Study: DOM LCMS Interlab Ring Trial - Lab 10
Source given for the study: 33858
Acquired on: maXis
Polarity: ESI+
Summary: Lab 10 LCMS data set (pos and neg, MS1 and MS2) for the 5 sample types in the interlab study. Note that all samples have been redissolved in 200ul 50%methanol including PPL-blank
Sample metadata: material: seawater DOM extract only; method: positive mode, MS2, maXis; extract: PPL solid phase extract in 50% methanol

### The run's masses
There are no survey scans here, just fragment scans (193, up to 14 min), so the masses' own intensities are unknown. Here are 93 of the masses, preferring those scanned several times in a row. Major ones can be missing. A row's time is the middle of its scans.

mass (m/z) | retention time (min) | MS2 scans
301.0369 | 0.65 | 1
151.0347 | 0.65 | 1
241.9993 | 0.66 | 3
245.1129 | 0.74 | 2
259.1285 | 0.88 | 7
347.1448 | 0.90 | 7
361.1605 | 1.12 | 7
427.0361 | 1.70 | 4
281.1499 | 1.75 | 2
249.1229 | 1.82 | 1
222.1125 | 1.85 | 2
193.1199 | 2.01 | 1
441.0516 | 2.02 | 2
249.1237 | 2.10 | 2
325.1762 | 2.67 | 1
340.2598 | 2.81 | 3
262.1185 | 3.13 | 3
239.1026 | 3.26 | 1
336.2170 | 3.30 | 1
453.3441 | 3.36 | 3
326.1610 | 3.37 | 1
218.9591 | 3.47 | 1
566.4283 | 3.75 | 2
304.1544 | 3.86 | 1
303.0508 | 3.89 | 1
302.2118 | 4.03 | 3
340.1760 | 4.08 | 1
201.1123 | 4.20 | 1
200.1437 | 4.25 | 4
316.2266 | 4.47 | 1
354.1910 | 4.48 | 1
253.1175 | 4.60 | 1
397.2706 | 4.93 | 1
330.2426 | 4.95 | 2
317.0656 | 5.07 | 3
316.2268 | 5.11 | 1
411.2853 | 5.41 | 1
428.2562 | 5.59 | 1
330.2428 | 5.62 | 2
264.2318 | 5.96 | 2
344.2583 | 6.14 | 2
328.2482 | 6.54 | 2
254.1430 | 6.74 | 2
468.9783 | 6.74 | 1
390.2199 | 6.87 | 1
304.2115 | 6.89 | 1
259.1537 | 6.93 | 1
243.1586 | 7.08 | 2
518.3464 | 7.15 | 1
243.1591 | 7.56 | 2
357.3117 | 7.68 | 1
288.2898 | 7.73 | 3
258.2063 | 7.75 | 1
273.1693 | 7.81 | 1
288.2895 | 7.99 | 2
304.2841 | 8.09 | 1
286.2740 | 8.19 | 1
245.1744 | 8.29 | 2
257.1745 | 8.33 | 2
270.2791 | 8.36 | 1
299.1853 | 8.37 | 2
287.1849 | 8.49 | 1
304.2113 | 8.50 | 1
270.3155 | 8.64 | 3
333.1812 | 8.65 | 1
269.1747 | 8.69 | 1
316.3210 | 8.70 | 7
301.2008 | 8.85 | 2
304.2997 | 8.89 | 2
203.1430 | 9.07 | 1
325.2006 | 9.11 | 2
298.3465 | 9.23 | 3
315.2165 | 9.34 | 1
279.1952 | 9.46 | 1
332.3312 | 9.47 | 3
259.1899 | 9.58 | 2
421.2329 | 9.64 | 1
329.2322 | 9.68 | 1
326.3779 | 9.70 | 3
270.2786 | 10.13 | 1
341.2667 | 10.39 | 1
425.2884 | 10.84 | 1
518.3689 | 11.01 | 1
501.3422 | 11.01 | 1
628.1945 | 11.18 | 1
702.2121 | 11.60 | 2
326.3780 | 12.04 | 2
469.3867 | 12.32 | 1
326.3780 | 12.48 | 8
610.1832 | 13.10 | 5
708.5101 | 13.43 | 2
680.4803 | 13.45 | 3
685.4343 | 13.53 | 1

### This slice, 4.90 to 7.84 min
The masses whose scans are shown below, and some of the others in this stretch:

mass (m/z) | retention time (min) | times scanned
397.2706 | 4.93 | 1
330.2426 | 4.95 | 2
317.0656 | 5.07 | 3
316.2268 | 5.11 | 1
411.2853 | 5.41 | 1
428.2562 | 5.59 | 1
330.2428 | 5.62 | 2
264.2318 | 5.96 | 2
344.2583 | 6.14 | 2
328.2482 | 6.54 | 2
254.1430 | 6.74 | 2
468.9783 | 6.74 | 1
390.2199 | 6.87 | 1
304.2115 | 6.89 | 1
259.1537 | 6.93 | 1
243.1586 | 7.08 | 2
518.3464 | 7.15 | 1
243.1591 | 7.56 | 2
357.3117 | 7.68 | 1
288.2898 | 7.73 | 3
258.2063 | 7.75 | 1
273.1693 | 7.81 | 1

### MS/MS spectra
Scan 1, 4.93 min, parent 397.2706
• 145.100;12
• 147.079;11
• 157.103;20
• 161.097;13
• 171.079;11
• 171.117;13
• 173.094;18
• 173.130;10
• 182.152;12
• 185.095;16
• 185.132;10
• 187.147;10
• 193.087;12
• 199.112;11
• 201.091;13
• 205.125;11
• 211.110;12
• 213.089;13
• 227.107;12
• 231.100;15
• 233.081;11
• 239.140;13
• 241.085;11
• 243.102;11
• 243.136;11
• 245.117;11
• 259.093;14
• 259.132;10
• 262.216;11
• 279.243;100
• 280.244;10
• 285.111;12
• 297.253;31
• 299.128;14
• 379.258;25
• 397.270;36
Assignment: Precursor loses H2O to 379.258. Fragments with one fitting formula: 171.117 C13H15+, 145.100 C11H13+.

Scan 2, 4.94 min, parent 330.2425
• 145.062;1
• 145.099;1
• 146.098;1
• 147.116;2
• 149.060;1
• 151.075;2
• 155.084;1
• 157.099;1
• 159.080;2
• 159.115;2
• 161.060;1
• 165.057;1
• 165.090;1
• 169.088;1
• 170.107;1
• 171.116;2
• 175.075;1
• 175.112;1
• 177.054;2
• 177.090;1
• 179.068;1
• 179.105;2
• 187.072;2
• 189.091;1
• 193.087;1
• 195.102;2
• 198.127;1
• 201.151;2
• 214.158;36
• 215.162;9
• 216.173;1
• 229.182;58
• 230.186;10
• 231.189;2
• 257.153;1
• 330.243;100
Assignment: Ion formula probably C21H32NO2+. This scan alone may not settle the call. Confidence 0.85.
Peaks: 214.158 C15H20N+; 229.182 C16H23N+•; 330.243 C21H32NO2+ (precursor)

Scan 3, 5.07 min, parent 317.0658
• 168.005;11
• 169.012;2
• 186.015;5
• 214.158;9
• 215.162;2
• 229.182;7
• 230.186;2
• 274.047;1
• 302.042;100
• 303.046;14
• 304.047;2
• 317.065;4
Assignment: Ion formula C16H13O7+; adduct and structure open. Confidence 1.00. Likely class: Flavonoids.
Peaks: 168.005 C7H4O5+•; 302.042 C15H10O7+•; 317.065 C16H13O7+ (precursor)

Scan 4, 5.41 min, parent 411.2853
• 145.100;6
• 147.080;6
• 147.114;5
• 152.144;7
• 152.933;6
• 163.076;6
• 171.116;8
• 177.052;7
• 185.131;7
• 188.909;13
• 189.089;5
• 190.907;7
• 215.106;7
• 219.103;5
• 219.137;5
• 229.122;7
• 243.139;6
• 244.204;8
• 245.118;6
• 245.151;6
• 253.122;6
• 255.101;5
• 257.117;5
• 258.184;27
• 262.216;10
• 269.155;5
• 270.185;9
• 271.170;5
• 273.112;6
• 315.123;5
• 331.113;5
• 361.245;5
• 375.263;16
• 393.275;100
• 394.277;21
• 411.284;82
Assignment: Ion formula probably C22H39N2O5+. Confidence 0.75.
Peaks: 147.080 C10H11O+; 171.116 C13H15+; 189.089 C12H13O2+; 215.106 C14H15O2+; 219.137 C14H19O2+; 244.204 C17H26N+; 262.216 C17H28NO+; 375.263 C22H35N2O3+; 393.275 C22H37N2O4+; 411.284 C22H39N2O5+ (precursor)

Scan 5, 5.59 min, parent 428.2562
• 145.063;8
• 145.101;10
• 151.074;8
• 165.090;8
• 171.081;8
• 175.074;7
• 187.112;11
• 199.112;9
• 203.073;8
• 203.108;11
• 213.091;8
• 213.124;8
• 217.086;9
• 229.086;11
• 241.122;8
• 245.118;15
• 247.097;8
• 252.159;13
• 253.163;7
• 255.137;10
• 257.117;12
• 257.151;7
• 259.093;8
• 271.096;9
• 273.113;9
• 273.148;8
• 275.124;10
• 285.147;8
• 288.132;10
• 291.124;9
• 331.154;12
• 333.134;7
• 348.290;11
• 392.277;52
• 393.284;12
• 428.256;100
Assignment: Precursor loses HPO3 to 348.290. Fragments with one fitting formula: 145.101 C11H13+.

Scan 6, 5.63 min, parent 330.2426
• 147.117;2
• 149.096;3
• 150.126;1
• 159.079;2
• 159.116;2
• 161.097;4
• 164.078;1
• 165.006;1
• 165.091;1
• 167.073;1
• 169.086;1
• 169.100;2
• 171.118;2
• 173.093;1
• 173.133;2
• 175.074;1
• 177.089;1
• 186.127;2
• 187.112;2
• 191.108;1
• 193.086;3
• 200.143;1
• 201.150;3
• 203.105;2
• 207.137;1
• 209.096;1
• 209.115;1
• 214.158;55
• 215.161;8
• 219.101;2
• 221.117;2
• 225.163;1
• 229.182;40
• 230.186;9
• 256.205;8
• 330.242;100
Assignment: Ranked ion formulas (unconfirmed): C21H32NO2+, score 0.78. If right, neutral C21H31NO2, [M+H]+. Under C21H32NO2+: fragments: 256.205 C18H26N+, 214.158 C15H20N+, 149.096 C10H13O+.

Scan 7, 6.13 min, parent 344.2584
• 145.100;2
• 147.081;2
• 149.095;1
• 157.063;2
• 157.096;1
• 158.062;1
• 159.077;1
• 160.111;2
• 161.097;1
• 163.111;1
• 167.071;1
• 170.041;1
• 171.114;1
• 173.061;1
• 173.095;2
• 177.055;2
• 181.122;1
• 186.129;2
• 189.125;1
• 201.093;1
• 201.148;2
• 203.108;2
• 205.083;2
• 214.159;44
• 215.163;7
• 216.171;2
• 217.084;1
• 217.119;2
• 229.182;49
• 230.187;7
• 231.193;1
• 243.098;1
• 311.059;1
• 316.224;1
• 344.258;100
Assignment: Likely formula C22H33NO2 ([M+H]+, ion C22H34NO2+). This scan alone may not settle the call. Confidence 0.76.
Peaks: 214.159 C15H20N+; 229.182 C16H23N+•; 344.258 C22H34NO2+ (precursor)

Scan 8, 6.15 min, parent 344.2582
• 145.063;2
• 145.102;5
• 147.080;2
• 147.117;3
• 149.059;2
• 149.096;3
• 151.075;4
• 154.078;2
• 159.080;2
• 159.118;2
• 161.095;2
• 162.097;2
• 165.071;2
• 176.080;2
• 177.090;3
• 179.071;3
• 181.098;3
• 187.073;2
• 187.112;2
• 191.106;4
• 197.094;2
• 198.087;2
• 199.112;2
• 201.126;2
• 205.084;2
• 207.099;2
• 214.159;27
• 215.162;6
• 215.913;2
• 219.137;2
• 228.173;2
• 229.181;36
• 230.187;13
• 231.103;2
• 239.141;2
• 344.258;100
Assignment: Ion formula C22H34NO2+; adduct and structure open. Confidence 0.96.
Peaks: 145.102 C11H13+; 147.080 C10H11O+; 147.117 C11H15+; 149.059 C9H9O2+; 149.096 C10H13O+; 151.075 C9H11O2+; 159.080 C11H11O+; 161.095 C11H13O+; 177.090 C11H13O2+; 187.112 C13H15O+; 191.106 C12H15O2+; 201.126 C14H17O+; 214.159 C15H20N+; 219.137 C14H19O2+; 228.173 C16H22N+; 229.181 C16H23N+•; 344.258 C22H34NO2+ (precursor)

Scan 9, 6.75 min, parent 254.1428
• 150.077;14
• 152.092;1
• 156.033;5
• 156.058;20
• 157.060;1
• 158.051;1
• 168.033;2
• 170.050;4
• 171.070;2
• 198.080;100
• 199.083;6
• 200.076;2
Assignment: Level 2: Irgarol | C11H19N5S | [M+H]+ | CSc1nc(NC2CC2)nc(NC(C)(C)C)n1. Class: Organoheterocyclic compounds > Triazines.
Peaks: 150.077 C6H8N5+; 156.058 C6H10N3S+; 171.070 C6H11N4S+; 198.080 C7H12N5S+ from *Nc1nc(NC2CC2)nc(SC)n1

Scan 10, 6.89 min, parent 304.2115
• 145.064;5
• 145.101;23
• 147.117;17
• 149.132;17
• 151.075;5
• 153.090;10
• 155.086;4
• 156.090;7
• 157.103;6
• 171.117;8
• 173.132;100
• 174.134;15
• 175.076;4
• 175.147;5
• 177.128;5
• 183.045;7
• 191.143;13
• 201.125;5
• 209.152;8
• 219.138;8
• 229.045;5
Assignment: Ion formula probably C15H30NO5+. Confidence 0.71.
Peaks: 145.064 C10H9O+; 145.101 C11H13+; 147.117 C11H15+; 149.132 C11H17+; 151.075 C9H11O2+; 153.090 C9H13O2+; 155.086 C12H11+; 171.117 C13H15+; 173.132 C13H17+; 175.147 C13H19+; 177.128 C12H17O+; 191.143 C13H19O+; 209.152 C13H21O2+; 219.138 C14H19O2+

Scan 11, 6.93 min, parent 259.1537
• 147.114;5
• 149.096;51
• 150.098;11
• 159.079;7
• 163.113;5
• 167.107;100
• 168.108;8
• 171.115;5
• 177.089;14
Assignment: Fragments with one fitting formula: 167.107 C10H15O2+. Ranked ion formulas (unconfirmed): C13H23O5+, score 0.48.

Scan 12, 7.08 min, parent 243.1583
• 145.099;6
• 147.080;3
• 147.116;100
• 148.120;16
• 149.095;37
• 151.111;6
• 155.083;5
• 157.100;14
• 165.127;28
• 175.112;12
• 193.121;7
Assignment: Likely formula C13H22O4 ([M+H]+, ion C13H23O4+). Confidence 0.94.
Peaks: 147.116 C11H15+; 149.095 C10H13O+; 151.111 C10H15O+; 157.100 C12H13+; 165.127 C11H17O+; 175.112 C12H15O+; 193.121 C12H17O2+

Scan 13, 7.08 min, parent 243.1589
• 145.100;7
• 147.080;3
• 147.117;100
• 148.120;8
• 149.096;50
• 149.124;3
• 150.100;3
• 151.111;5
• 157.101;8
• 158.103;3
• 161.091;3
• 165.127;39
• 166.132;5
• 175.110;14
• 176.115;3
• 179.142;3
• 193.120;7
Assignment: Likely formula C13H22O4 ([M+H]+, ion C13H23O4+). Confidence 0.94.
Peaks: 147.117 C11H15+; 149.096 C10H13O+; 151.111 C10H15O+; 157.101 C12H13+; 165.127 C11H17O+

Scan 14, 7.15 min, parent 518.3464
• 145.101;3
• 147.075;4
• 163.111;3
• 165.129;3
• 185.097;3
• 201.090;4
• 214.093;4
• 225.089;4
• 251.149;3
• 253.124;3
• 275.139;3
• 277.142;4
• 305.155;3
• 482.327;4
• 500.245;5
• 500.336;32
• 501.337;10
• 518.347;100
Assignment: Ion formula probably C30H48NO6+. Confidence 0.81.
Peaks: 145.101 C11H13+; 163.111 C11H15O+; 201.090 C13H13O2+; 225.089 C15H13O2+; 251.149 C11H23O6+; 277.142 C16H21O4+; 482.327 C30H44NO4+; 500.336 C30H46NO5+; 518.347 C30H48NO6+ (precursor)

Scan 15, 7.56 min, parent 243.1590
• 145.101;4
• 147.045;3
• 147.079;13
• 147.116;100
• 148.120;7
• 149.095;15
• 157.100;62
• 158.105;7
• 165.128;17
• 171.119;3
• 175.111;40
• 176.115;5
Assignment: Likely formula C13H22O4 ([M+H]+, ion C13H23O4+). Confidence 0.94.
Peaks: 145.101 C11H13+; 147.116 C11H15+; 149.095 C10H13O+; 157.100 C12H13+; 175.111 C12H15O+

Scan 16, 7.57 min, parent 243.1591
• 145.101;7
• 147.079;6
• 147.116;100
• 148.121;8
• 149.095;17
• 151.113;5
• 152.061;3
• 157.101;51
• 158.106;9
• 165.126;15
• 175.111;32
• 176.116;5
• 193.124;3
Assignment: Likely formula C13H22O4 ([M+H]+, ion C13H23O4+). Confidence 0.94.
Peaks: 145.101 C11H13+; 147.116 C11H15+; 149.095 C10H13O+; 157.101 C12H13+; 165.126 C11H17O+; 175.111 C12H15O+

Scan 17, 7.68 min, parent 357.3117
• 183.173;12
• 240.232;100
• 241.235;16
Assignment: Ion formula C20H41N2O3+; adduct and structure open. Confidence 0.99.
Peaks: 183.173 C12H23O+; 240.232 C15H30NO+
Chance of each structure for C20H41N2O3 [M]+: CCCCCCCCCCCC(=O)NCCC[N+](C)(C)CC(=O)OC: 0.12; something else: 0.88

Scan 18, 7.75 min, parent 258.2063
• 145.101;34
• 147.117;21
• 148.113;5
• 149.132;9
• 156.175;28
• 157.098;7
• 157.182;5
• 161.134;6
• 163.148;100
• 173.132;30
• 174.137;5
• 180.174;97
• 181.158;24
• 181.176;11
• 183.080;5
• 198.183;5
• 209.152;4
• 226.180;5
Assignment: Likely formula C14H27NO3 ([M+H]+, ion C14H28NO3+). Confidence 0.77.
Peaks: 145.101 C11H13+; 147.117 C11H15+; 149.132 C11H17+; 156.175 C10H22N+; 163.148 C12H19+; 173.132 C13H17+; 180.174 C12H22N+; 181.158 C12H21O+; 209.152 C13H21O2+; 226.180 C13H24NO2+

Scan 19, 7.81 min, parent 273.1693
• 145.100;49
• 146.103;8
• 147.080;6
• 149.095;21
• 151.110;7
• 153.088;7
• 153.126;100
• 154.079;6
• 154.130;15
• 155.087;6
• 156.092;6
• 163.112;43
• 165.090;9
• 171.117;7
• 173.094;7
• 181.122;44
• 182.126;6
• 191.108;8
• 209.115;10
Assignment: Ranked ion formulas (unconfirmed): C14H25O5+, score 0.68. If right, neutral C14H24O5, [M+H]+. Under C14H25O5+: fragment formulas: 181.122 C11H17O2+, 171.117 C13H15+, 153.126 C10H17O+, 149.095 C10H13O+, 147.080 C10H11O+, 145.100 C11H13+.

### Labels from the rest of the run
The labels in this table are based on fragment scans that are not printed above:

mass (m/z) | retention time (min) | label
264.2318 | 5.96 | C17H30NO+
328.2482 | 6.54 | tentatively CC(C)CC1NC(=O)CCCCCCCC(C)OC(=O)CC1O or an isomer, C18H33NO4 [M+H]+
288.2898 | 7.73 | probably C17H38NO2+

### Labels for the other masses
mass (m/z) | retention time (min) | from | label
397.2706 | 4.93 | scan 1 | unassigned
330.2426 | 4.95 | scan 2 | tentatively C21H32NO2+
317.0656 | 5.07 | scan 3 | C16H13O7+
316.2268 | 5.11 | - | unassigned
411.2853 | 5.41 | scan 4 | tentatively C22H39N2O5+
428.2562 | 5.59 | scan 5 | unassigned
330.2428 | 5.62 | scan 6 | unassigned
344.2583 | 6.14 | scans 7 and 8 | probably C22H33NO2 [M+H]+
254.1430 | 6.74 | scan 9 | putatively Irgarol, C11H19N5S [M+H]+
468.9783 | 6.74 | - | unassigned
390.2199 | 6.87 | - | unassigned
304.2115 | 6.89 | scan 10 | tentatively C15H30NO5+
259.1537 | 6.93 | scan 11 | unassigned
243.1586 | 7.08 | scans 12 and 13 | probably C13H22O4 [M+H]+
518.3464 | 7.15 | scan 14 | tentatively C30H48NO6+
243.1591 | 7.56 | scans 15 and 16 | probably C13H22O4 [M+H]+
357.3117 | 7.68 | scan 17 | C20H41N2O3+
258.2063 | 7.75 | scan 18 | probably C14H27NO3 [M+H]+
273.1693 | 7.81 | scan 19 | unassigned